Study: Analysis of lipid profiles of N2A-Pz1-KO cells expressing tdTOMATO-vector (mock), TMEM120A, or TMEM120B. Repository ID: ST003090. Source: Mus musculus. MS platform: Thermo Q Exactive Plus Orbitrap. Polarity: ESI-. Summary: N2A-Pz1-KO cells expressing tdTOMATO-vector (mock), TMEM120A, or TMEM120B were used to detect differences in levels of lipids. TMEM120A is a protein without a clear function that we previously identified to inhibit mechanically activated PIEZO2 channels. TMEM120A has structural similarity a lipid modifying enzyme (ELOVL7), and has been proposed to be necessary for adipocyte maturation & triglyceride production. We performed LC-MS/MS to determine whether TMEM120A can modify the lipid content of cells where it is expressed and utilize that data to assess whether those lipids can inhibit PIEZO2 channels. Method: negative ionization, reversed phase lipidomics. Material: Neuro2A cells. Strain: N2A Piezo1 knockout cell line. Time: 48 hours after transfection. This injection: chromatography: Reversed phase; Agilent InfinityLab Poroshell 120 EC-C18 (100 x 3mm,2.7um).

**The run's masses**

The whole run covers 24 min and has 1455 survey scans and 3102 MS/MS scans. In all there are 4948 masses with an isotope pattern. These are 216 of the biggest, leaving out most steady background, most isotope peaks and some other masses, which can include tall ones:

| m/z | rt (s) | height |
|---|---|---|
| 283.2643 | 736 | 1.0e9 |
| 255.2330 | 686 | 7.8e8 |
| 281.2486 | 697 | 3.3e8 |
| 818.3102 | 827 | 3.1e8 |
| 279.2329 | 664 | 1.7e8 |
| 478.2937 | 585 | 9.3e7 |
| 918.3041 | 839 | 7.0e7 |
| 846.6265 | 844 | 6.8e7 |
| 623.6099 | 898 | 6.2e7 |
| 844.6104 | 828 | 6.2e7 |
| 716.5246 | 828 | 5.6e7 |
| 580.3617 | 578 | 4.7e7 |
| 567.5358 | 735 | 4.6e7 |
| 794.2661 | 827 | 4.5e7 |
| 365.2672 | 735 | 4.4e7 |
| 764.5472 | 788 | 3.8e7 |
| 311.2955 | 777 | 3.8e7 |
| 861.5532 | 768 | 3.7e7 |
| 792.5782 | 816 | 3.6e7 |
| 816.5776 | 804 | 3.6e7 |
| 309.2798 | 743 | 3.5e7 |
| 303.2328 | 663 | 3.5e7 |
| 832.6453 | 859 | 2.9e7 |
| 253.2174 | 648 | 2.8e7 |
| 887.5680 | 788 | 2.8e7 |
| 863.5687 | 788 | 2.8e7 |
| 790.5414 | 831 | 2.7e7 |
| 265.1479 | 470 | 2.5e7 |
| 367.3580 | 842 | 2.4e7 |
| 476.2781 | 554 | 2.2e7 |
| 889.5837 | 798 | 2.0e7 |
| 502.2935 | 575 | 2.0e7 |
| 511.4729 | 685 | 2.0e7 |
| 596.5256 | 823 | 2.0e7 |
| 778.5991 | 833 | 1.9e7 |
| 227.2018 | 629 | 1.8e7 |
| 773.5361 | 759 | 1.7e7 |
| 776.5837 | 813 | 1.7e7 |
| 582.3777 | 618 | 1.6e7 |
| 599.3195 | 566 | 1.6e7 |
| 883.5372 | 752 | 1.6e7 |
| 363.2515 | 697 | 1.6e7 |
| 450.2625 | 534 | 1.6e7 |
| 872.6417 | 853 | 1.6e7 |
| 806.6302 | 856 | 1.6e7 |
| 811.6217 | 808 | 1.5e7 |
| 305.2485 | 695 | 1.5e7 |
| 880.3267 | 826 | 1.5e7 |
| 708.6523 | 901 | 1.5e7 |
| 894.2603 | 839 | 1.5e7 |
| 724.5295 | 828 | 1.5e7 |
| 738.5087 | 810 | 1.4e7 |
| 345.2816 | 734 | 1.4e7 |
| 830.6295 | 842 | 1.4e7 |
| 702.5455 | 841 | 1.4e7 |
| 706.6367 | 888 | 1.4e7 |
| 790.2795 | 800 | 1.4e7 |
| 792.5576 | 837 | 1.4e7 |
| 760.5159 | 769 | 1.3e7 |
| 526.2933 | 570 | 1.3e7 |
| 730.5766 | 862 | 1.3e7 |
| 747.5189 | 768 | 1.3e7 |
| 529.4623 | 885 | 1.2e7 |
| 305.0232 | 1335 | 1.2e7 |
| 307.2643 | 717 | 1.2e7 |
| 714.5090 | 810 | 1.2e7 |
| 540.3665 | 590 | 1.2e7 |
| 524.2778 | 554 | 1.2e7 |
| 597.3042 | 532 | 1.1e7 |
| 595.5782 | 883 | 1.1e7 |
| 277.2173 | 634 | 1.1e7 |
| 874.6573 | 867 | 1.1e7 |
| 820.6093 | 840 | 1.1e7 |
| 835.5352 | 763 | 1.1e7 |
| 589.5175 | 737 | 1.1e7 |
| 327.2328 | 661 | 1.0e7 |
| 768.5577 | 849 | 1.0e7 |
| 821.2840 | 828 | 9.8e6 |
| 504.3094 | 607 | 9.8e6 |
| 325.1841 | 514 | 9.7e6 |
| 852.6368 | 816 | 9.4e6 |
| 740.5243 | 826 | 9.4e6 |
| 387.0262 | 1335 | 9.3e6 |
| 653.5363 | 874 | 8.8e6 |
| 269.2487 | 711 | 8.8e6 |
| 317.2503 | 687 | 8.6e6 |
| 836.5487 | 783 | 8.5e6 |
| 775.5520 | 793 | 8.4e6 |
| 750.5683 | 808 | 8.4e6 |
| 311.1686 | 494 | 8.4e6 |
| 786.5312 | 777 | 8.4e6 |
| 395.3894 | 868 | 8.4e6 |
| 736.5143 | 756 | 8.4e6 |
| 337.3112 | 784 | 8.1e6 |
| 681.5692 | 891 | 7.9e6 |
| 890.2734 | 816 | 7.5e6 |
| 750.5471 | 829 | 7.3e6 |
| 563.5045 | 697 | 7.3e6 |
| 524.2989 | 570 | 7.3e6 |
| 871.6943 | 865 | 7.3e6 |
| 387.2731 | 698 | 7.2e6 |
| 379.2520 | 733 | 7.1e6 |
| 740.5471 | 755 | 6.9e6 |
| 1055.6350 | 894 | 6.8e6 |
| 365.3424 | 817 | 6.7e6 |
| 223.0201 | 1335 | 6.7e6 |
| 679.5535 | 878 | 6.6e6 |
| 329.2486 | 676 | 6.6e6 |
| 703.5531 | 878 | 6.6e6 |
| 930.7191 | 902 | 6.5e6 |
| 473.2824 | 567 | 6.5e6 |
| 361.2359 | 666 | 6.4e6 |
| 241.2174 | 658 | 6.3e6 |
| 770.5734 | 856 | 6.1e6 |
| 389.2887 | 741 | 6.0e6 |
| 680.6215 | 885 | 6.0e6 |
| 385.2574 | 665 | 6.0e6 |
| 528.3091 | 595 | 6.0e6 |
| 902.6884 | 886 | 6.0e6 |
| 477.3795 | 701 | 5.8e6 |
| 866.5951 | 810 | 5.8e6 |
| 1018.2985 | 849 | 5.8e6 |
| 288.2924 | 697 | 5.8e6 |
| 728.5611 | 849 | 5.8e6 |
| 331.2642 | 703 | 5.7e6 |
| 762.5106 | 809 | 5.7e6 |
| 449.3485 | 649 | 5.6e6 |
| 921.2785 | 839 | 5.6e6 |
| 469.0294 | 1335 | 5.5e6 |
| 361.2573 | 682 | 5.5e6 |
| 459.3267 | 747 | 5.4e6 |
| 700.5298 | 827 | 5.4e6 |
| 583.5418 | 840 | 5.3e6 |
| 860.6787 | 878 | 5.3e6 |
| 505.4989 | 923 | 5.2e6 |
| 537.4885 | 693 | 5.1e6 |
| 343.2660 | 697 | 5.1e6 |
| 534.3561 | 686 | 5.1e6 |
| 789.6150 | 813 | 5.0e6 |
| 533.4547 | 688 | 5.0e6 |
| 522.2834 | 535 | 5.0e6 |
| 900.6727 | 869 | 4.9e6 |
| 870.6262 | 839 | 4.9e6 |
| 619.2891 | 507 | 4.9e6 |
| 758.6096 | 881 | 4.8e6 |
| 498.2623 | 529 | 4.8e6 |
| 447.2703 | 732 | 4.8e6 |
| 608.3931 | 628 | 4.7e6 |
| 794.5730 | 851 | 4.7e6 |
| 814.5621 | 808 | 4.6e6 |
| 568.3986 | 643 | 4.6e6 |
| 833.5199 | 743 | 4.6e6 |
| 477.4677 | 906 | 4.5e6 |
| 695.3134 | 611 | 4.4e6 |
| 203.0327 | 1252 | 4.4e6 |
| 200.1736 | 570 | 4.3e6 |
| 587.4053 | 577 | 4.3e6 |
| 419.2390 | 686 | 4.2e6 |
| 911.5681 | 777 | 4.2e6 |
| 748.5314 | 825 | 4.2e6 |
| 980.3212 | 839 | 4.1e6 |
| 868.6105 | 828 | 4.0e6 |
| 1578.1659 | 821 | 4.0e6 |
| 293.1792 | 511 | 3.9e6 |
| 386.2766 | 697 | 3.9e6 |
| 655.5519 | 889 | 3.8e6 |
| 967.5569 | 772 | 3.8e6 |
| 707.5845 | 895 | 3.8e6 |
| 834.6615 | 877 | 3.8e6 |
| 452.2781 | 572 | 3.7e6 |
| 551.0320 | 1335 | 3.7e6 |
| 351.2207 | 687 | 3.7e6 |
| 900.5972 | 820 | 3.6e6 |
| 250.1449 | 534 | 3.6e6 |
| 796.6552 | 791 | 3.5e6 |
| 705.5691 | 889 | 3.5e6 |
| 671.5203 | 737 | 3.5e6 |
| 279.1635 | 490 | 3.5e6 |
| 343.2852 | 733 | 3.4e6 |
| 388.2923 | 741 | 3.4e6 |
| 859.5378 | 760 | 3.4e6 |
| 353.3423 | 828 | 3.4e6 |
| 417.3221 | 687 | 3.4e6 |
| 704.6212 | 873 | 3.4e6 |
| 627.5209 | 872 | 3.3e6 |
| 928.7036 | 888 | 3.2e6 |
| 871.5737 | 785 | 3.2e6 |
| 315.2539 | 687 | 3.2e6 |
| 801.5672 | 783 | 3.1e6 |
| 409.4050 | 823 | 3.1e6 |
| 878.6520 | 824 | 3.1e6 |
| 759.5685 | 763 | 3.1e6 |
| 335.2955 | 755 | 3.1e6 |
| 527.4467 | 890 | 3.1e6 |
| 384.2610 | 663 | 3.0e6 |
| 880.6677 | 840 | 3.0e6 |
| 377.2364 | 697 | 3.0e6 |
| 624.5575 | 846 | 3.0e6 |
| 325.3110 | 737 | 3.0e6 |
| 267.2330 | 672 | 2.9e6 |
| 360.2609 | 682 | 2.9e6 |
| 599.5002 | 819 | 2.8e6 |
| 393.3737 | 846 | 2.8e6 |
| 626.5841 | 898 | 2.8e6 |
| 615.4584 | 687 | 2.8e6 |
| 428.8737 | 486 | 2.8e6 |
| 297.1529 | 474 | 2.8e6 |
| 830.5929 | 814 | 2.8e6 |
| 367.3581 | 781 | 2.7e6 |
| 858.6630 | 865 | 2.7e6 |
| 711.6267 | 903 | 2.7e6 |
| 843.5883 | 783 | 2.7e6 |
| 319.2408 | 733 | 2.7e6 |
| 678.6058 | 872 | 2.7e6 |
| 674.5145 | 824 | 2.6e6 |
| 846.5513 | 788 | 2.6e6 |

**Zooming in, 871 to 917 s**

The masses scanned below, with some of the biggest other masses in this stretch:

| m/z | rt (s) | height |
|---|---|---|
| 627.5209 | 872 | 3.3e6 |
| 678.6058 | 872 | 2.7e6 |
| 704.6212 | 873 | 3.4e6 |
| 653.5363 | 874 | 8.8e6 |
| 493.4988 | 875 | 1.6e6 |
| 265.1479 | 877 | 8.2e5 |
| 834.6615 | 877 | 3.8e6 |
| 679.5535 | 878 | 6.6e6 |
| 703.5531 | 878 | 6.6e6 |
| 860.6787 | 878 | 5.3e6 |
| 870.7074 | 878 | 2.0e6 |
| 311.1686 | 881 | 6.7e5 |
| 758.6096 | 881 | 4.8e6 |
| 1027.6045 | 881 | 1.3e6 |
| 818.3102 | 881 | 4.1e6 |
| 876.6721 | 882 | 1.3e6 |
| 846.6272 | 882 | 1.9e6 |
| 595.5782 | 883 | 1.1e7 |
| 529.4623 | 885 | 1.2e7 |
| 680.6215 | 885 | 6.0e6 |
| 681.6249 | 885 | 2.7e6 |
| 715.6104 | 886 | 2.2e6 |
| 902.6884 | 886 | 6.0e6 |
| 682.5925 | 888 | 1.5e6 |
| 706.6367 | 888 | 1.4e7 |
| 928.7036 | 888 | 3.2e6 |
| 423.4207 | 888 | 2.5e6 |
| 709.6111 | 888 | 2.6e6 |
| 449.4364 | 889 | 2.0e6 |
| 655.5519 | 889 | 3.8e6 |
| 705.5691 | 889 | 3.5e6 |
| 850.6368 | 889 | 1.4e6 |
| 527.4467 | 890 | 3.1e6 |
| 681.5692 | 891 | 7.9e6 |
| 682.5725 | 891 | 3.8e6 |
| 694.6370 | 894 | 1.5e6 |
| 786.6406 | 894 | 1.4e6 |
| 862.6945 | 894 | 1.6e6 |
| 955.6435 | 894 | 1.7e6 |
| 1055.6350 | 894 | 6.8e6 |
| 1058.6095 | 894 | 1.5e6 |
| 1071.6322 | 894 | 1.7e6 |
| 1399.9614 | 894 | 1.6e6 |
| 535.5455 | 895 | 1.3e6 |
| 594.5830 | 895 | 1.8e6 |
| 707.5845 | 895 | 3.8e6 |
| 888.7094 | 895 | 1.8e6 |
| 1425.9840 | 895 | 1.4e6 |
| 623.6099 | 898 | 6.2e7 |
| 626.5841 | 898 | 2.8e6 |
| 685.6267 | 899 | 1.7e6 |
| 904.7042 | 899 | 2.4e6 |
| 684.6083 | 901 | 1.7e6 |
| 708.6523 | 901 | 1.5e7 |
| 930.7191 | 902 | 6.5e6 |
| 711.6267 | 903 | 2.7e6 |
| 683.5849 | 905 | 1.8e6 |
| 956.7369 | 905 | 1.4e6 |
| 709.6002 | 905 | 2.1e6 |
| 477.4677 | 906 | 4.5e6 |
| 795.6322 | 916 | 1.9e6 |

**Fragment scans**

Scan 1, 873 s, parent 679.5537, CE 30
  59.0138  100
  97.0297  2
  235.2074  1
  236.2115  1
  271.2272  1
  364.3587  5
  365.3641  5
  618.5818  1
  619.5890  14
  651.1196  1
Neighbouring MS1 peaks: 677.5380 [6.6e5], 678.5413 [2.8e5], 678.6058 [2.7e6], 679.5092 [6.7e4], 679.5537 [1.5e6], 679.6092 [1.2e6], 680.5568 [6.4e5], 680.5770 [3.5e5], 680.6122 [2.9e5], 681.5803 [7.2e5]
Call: Low-mass fragments fit 59.0138 C2H3O2-. Tentative formulas, best first: C42H71N4O3-, score 0.14.

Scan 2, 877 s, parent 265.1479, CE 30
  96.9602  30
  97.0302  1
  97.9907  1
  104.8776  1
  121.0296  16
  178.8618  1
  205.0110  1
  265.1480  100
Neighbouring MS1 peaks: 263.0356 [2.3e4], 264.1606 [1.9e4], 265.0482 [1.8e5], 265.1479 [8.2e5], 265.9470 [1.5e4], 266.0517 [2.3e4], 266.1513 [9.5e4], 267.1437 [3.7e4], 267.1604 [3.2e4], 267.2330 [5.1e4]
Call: [M-H]- of C12H26O4S; probably Dodecyl sulfate, CCCCCCCCCCCCOS(=O)(=O)O or a near isomer. Class: Organic sulfuric acids and derivatives.
Peak assignments: 96.9602 HO4S- (C12H24 lost) | 97.0302 C5H5O2- | 265.1480 C12H25O4S- precursor

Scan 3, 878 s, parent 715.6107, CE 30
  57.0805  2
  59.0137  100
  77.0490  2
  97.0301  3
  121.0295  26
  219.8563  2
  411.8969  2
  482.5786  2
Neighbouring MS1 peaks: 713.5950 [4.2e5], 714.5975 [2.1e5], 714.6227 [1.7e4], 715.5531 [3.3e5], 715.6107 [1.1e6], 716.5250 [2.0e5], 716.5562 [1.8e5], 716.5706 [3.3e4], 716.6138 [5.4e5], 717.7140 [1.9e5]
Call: Tentative formulas, best first: C42H83O8-, score 0.82. Assuming C42H83O8-: assigned product ions: 121.0295 C7H5O2-, 59.0137 C2H3O2-.

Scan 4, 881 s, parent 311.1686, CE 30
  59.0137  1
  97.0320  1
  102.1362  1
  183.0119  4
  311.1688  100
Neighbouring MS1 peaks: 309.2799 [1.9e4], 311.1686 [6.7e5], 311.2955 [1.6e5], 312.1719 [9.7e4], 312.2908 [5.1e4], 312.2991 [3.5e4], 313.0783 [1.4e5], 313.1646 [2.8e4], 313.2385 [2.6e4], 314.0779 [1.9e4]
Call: Best ion formula, uncertain: C17H27O3S-.
Peak assignments: 59.0137 C2H3O2- | 183.0119 C8H7O3S- (C9H20 lost) | 311.1688 C17H27O3S- precursor
Ranked candidates for C17H28O3S [M-H]-: C11-LAS, CCCCCCC(CCCC)c1ccc(S(=O)(=O)O)cc1, p=0.16 | 4-undecan-3-ylbenzenesulfonic acid, CCCCCCCCC(CC)c1ccc(S(=O)(=O)O)cc1, p=0.03 | 4-undecylbenzenesulfonic acid, CCCCCCCCCCCc1ccc(S(=O)(=O)O)cc1, p=0.03 | something else, p=0.78

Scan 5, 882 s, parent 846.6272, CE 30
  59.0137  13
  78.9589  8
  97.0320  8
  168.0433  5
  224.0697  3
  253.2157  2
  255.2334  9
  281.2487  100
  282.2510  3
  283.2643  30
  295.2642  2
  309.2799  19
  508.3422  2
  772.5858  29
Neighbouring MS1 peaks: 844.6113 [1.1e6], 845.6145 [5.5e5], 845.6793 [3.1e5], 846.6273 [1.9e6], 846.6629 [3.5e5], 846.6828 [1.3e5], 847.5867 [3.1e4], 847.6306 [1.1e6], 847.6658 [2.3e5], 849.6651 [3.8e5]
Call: PC 18:0_18:1, C44H86NO8P, [M+CH3COO]-; phosphatidylcholine by its class-specific fragments. Chain lengths come from the fragments; sn-positions and double-bond positions are open.
Peak assignments: 59.0137 C2H3O2- | 78.9589 O3P- | 168.0433 C4H11NO4P- | 255.2334 C16H31O2- | 281.2487 C18H33O2- | 283.2643 C18H35O2- | 309.2799 C20H37O2- | 772.5858 C43H83NO8P- (C3H6O2 lost)

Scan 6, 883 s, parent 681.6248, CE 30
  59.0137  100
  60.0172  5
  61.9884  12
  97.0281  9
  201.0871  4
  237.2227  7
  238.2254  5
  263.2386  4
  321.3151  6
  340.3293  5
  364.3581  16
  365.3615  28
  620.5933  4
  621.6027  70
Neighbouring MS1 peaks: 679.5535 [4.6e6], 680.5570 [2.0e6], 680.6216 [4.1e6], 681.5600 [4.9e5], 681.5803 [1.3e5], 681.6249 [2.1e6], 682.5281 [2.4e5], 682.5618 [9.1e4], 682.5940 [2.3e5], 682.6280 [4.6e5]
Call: Composition C42H82NO5-; not identified further. The selected precursor is its M+1 isotope peak.

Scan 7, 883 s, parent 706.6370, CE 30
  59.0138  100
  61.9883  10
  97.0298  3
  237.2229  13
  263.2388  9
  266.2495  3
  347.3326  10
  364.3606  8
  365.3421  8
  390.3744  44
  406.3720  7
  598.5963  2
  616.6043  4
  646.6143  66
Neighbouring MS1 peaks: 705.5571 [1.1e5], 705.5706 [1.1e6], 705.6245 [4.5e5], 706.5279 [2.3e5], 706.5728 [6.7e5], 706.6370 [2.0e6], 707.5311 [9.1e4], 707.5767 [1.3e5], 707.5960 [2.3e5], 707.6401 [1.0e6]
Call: Composition C44H84NO5-; not identified further.
Peak assignments: 59.0138 C2H3O2- | 237.2229 C16H29O- | 263.2388 C18H31O- | 347.3326 C24H43O- | 364.3606 C24H46NO- | 365.3421 C24H45O2- | 390.3744 C26H48NO- | 406.3720 C26H48NO2- | 616.6043 C41H78NO2- (C3H6O3 lost) | 646.6143 C42H80NO3- (C2H4O2 lost)

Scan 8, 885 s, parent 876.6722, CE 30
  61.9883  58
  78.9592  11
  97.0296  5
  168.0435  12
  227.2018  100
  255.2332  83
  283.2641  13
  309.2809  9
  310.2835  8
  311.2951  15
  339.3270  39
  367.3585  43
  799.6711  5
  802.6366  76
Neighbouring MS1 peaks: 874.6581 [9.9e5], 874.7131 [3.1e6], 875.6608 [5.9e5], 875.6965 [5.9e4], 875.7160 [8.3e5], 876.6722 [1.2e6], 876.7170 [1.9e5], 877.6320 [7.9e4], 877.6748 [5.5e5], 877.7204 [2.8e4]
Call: Level 3: PC 38:0 | C46H92NO8P | [M+CH3COO]-. Sum composition; the individual chains are not resolved.
Peak assignments: 78.9592 O3P- | 97.0296 C5H5O2- | 168.0435 C4H11NO4P- | 227.2018 C14H27O2- | 255.2332 C16H31O2- | 283.2641 C18H35O2- | 309.2809 C20H37O2- | 311.2951 C20H39O2- | 339.3270 C22H43O2- | 367.3585 C24H47O2-

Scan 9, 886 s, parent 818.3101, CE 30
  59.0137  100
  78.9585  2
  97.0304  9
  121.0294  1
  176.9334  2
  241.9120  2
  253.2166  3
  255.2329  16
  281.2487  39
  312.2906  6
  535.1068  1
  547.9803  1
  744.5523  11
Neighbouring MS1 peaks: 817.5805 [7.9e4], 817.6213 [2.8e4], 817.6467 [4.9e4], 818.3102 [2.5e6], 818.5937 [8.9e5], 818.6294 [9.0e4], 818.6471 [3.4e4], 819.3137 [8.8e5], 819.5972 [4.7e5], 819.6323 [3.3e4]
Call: Low-mass fragments fit 97.0304 C5H5O2-, 59.0137 C2H3O2-.

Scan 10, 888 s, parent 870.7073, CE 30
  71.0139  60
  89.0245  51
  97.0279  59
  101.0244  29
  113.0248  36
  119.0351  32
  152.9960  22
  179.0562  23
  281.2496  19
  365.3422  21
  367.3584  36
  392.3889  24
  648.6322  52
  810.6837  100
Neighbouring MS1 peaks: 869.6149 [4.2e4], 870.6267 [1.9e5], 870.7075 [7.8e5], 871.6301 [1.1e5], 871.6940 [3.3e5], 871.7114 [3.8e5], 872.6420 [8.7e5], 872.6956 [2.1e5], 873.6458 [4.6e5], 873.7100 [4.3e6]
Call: [M+CH3COO]- of HexCer 42:1;O2, C48H93NO8.
Peak assignments: 71.0139 C3H3O2- | 89.0245 C3H5O3- | 101.0244 C4H5O3- | 113.0248 C5H5O3- | 119.0351 C4H7O4- | 179.0562 C6H11O6- | 281.2496 C18H33O2- | 365.3422 C24H45O2- | 367.3584 C24H47O2- | 392.3889 C26H50NO- | 648.6322 C42H82NO3- | 810.6837 C48H92NO8- (C2H4O2 lost)

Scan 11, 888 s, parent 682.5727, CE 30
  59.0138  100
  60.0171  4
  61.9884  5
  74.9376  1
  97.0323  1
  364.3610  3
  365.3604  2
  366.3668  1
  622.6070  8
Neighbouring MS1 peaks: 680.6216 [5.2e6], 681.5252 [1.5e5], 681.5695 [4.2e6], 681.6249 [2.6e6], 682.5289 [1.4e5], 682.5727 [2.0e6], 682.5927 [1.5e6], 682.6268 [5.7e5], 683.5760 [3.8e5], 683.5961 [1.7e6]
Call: Best ion formula, uncertain: C41H77O7-. The selected precursor is its M+1 isotope peak. The spectrum may be mixed.

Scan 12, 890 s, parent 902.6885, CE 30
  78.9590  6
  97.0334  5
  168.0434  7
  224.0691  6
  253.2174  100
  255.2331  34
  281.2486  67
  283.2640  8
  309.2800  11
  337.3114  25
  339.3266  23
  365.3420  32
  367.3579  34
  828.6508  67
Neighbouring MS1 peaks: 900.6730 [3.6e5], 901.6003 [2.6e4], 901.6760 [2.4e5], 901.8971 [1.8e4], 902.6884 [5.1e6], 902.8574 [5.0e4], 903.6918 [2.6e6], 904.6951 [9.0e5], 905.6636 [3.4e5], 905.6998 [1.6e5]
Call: [M+CH3COO]- of PC 40:1, C48H94NO8P (rule-based lipid annotation).
Peak assignments: 78.9590 O3P- | 168.0434 C4H11NO4P- | 224.0691 C7H15NO5P- | 253.2174 C16H29O2- | 255.2331 C16H31O2- | 281.2486 C18H33O2- | 283.2640 C18H35O2- | 309.2800 C20H37O2- | 337.3114 C22H41O2- | 339.3266 C22H43O2- | 365.3420 C24H45O2- | 367.3579 C24H47O2- | 828.6508 C47H91NO8P- (C3H6O2 lost)

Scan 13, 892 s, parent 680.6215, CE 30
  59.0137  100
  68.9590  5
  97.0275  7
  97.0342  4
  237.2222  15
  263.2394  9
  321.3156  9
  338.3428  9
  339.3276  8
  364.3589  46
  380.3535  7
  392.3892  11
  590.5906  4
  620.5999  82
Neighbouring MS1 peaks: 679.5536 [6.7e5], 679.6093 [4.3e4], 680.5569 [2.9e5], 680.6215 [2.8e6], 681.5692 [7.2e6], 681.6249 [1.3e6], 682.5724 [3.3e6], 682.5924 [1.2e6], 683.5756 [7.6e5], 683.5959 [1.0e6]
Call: Composition C42H82NO5-; not identified further. Class: Sphingolipids.
Peak assignments: 59.0137 C2H3O2- | 237.2222 C16H29O- | 263.2394 C18H31O- | 321.3156 C22H41O- | 338.3428 C22H44NO- | 339.3276 C22H43O2- | 364.3589 C24H46NO- | 380.3535 C24H46NO2- | 392.3892 C26H50NO- | 590.5906 C39H76NO2- (C3H6O3 lost) | 620.5999 C40H78NO3- (C2H4O2 lost)

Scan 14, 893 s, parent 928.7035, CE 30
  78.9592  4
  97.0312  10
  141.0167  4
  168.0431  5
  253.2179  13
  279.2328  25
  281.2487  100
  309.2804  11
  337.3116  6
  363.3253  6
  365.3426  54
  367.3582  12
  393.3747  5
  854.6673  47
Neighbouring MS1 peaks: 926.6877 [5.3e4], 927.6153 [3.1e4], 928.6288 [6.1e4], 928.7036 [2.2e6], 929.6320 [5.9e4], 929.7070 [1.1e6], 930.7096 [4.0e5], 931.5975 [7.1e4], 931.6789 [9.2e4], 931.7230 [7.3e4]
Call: Fragments are those of a phosphatidylcholine. Mass fits PC 18:1_24:1, C50H96NO8P, as [M+CH3COO]-.
Peak assignments: 78.9592 O3P- | 168.0431 C4H11NO4P- | 253.2179 C16H29O2- | 279.2328 C18H31O2- | 281.2487 C18H33O2- | 309.2804 C20H37O2- | 337.3116 C22H41O2- | 363.3253 C24H43O2- | 365.3426 C24H45O2- | 367.3582 C24H47O2- | 393.3747 C26H49O2-

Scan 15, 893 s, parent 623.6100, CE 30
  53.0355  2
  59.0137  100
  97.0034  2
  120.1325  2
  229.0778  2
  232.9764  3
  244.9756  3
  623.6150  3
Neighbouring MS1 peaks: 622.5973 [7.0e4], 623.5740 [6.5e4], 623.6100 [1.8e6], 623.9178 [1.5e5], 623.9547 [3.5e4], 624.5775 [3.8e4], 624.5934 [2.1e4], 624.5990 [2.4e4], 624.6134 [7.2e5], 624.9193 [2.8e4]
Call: Low-mass fragments fit 59.0137 C2H3O2-. Tentative formulas, best first: C39H79N2O3-, score 0.37.

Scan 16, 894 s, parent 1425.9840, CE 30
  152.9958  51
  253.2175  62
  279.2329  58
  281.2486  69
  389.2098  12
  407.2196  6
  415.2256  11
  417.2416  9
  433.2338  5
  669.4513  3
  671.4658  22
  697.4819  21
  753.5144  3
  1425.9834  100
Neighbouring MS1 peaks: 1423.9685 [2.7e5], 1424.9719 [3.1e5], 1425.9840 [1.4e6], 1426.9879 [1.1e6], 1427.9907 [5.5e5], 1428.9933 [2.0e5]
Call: Best ion formula, uncertain: C79H143O17P2-.
Peak assignments: 152.9958 C3H6O5P- | 253.2175 C16H29O2- | 279.2329 C18H31O2- | 281.2486 C18H33O2- | 407.2196 C19H36O7P- | 433.2338 C21H38O7P- | 1425.9834 C79H143O17P2- precursor

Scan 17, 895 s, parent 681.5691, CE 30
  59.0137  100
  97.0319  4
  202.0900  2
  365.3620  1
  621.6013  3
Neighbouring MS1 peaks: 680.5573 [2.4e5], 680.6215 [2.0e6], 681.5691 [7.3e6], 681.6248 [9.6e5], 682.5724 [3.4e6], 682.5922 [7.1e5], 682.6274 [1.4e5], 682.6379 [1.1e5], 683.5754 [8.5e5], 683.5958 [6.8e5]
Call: Best ion formula, uncertain: C41H77O7-.
Peak assignments: 59.0137 C2H3O2-

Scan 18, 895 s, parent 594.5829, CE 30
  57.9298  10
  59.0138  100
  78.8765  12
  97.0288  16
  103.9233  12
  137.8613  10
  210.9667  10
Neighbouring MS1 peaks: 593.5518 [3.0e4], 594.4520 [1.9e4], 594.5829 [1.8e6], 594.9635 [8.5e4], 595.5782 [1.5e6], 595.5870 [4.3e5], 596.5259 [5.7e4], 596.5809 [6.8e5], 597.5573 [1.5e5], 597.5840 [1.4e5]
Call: Tentative formulas, best first: C38H76NO3-, score 0.52. If right, neutral C38H77NO3, [M-H]-. Assuming C38H76NO3-: fragments: 97.0288 C5H5O2-, 59.0138 C2H3O2-.

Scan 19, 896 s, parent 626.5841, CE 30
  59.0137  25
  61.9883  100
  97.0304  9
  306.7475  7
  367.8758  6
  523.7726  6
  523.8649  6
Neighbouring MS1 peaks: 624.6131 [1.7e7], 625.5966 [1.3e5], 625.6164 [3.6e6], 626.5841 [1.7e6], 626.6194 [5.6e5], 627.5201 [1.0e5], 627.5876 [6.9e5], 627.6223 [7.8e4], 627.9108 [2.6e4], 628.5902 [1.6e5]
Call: Low-mass fragments fit 97.0304 C5H5O2-, 59.0137 C2H3O2-. Tentative formulas, best first: C37H76N3O4-, score 0.09.

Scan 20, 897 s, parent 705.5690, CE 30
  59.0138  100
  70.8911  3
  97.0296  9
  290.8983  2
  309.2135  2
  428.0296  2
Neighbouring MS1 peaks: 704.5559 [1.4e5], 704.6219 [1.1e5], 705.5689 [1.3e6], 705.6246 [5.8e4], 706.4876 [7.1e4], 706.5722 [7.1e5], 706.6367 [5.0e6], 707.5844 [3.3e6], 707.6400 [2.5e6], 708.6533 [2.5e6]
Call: Tentative formulas, best first: C43H77O7-, score 0.70. If right, neutral C43H78O7, [M-H]-. Assuming C43H77O7-: fragments: 97.0296 C5H5O2-, 59.0138 C2H3O2-.

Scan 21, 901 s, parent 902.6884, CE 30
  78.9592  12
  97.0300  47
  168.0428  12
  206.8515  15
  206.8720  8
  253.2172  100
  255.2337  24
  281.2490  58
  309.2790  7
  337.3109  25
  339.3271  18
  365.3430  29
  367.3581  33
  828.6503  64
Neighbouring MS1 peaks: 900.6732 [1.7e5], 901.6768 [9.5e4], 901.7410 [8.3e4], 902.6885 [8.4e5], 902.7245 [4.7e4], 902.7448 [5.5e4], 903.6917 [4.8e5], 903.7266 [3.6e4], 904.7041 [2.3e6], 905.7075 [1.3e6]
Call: Fragments are those of a phosphatidylcholine. Mass fits PC 40:1, C48H94NO8P, as [M+CH3COO]-.
Peak assignments: 78.9592 O3P- | 97.0300 C5H5O2- | 168.0428 C4H11NO4P- | 253.2172 C16H29O2- | 255.2337 C16H31O2- | 281.2490 C18H33O2- | 309.2790 C20H37O2- | 337.3109 C22H41O2- | 339.3271 C22H43O2- | 365.3430 C24H45O2- | 367.3581 C24H47O2- | 828.6503 C47H91NO8P- (C3H6O2 lost)

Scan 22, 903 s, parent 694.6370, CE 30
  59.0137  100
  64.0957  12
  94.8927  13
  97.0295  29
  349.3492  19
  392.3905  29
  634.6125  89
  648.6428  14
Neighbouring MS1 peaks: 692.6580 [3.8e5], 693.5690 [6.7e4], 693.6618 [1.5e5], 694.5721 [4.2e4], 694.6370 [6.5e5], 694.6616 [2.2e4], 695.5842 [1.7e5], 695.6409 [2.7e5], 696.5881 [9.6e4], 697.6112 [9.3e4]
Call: Composition C43H84NO5-; not identified further.
Peak assignments: 59.0137 C2H3O2- | 97.0295 C5H5O2- | 349.3492 C24H45O- | 392.3905 C26H50NO- | 634.6125 C41H80NO3- (C2H4O2 lost)

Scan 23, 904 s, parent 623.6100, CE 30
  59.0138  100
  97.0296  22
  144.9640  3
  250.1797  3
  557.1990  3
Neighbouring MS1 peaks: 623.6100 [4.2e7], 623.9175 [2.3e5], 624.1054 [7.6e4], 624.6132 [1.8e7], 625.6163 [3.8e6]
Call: Low-mass fragments fit 59.0138 C2H3O2-. Tentative formulas, best first: C39H79N2O3-, score 0.34.

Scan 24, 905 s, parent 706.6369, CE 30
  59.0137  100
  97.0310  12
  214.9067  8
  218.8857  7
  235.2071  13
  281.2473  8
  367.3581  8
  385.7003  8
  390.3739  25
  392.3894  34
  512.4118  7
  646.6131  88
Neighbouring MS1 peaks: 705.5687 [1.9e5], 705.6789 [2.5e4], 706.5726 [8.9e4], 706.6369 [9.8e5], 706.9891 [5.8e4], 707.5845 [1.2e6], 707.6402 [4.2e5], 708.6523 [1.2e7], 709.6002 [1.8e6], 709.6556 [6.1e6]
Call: Composition C44H84NO5-; not identified further.
Peak assignments: 59.0137 C2H3O2- | 235.2071 C16H27O- | 281.2473 C18H33O2- | 367.3581 C24H47O2- | 390.3739 C26H48NO- | 392.3894 C26H50NO- | 646.6131 C42H80NO3- (C2H4O2 lost)

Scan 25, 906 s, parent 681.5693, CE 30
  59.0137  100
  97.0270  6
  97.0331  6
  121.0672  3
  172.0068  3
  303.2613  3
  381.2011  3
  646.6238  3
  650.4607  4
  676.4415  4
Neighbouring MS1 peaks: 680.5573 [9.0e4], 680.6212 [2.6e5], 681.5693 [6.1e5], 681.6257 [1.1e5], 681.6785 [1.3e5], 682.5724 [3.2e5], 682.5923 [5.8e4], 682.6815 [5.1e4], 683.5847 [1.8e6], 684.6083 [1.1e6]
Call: Best ion formula, uncertain: C41H77O7-.
Peak assignments: 59.0137 C2H3O2-

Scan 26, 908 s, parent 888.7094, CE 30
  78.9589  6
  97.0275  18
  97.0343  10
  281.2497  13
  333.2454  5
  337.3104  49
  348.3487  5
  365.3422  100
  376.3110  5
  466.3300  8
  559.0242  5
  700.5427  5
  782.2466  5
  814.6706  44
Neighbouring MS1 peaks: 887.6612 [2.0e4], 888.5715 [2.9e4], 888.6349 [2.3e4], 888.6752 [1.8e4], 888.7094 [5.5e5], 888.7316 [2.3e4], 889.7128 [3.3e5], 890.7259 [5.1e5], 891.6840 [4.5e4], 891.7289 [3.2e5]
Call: Composition C50H99NO9P-; not identified further. Class: Glycerophospholipids.
Peak assignments: 78.9589 O3P- | 281.2497 C18H33O2- | 333.2454 C21H33O3- | 337.3104 C22H41O2- | 365.3422 C24H45O2- | 814.6706 C47H93NO7P- (C3H6O2 lost)

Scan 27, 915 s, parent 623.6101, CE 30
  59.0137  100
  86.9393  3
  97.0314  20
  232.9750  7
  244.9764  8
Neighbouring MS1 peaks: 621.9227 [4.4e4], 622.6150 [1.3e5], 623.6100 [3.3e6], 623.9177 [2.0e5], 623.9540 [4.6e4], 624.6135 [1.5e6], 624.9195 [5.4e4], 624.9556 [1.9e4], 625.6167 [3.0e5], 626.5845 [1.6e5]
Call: Low-mass fragments fit 59.0137 C2H3O2-. Tentative formulas, best first: C39H79N2O3-, score 0.14.

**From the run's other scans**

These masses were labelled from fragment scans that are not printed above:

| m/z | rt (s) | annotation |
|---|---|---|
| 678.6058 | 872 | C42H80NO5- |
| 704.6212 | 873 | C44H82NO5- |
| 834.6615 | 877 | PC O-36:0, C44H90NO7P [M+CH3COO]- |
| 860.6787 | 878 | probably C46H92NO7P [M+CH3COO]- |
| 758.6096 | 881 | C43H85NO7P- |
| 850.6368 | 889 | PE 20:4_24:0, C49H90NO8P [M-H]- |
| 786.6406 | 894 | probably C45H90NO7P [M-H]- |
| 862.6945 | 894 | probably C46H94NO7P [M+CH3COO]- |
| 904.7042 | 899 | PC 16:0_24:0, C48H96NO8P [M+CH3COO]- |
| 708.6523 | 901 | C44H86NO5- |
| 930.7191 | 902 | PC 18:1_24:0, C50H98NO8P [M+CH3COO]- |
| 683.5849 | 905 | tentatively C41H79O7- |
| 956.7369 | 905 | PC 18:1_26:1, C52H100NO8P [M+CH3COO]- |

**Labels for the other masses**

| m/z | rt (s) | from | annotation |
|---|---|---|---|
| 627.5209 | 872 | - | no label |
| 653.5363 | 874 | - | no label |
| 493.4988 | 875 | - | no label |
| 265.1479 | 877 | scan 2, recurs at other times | likely Dodecyl sulfate or an isomer, C12H26O4S [M-H]-, usually a lab contaminant (perhaps background, or a peak's tail) |
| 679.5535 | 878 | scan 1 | no label |
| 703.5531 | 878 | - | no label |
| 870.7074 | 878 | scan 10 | HexCer 42:1;O2, C48H93NO8 [M+CH3COO]- |
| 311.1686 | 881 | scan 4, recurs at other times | tentatively C17H27O3S- (perhaps background, or a peak's tail) |
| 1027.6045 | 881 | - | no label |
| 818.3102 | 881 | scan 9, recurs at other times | no label (perhaps background, or a peak's tail) |
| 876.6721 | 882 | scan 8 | PC 38:0, C46H92NO8P [M+CH3COO]- |
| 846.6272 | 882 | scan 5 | PC 18:0_18:1, C44H86NO8P [M+CH3COO]- |
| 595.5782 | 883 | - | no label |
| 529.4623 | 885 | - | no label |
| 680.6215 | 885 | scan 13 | C42H82NO5- |
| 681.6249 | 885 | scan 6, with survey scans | probably an isotope peak of 680.6215 |
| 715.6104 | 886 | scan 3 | no label |
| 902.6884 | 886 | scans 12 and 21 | PC 40:1, C48H94NO8P [M+CH3COO]- |
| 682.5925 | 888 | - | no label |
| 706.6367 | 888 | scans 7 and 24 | C44H84NO5- |
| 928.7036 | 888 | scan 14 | PC 18:1_24:1, C50H96NO8P [M+CH3COO]- |
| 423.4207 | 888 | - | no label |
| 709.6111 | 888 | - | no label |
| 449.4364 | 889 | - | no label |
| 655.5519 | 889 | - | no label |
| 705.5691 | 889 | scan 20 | no label |
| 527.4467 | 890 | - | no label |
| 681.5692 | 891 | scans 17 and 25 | tentatively C41H77O7- |
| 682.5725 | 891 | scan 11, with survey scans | probably an isotope peak of 681.5692 |
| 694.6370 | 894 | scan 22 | C43H84NO5- |
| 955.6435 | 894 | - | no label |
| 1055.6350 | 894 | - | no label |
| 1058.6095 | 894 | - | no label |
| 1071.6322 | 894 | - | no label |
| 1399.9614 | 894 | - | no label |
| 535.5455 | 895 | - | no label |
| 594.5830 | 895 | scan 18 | no label |
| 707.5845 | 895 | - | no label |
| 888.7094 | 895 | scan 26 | C50H99NO9P- |
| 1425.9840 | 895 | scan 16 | tentatively C79H143O17P2- |
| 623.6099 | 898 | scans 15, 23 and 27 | no label |
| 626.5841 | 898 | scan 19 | no label |
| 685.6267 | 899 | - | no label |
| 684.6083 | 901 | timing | probably [M+Cl]- of the molecule that gives 708.6523 (C42H83NO3) |
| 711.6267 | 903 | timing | probably [M+NO3]- of the molecule that gives 708.6523 (C42H83NO3) |
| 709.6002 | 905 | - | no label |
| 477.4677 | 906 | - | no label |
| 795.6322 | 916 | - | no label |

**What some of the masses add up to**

- At 901 s, 3 masses probably come from one molecule, C42H83NO3: 708.6523 [M+CH3COO]-, 684.6083 [M+Cl]- and 711.6267 [M+NO3]-.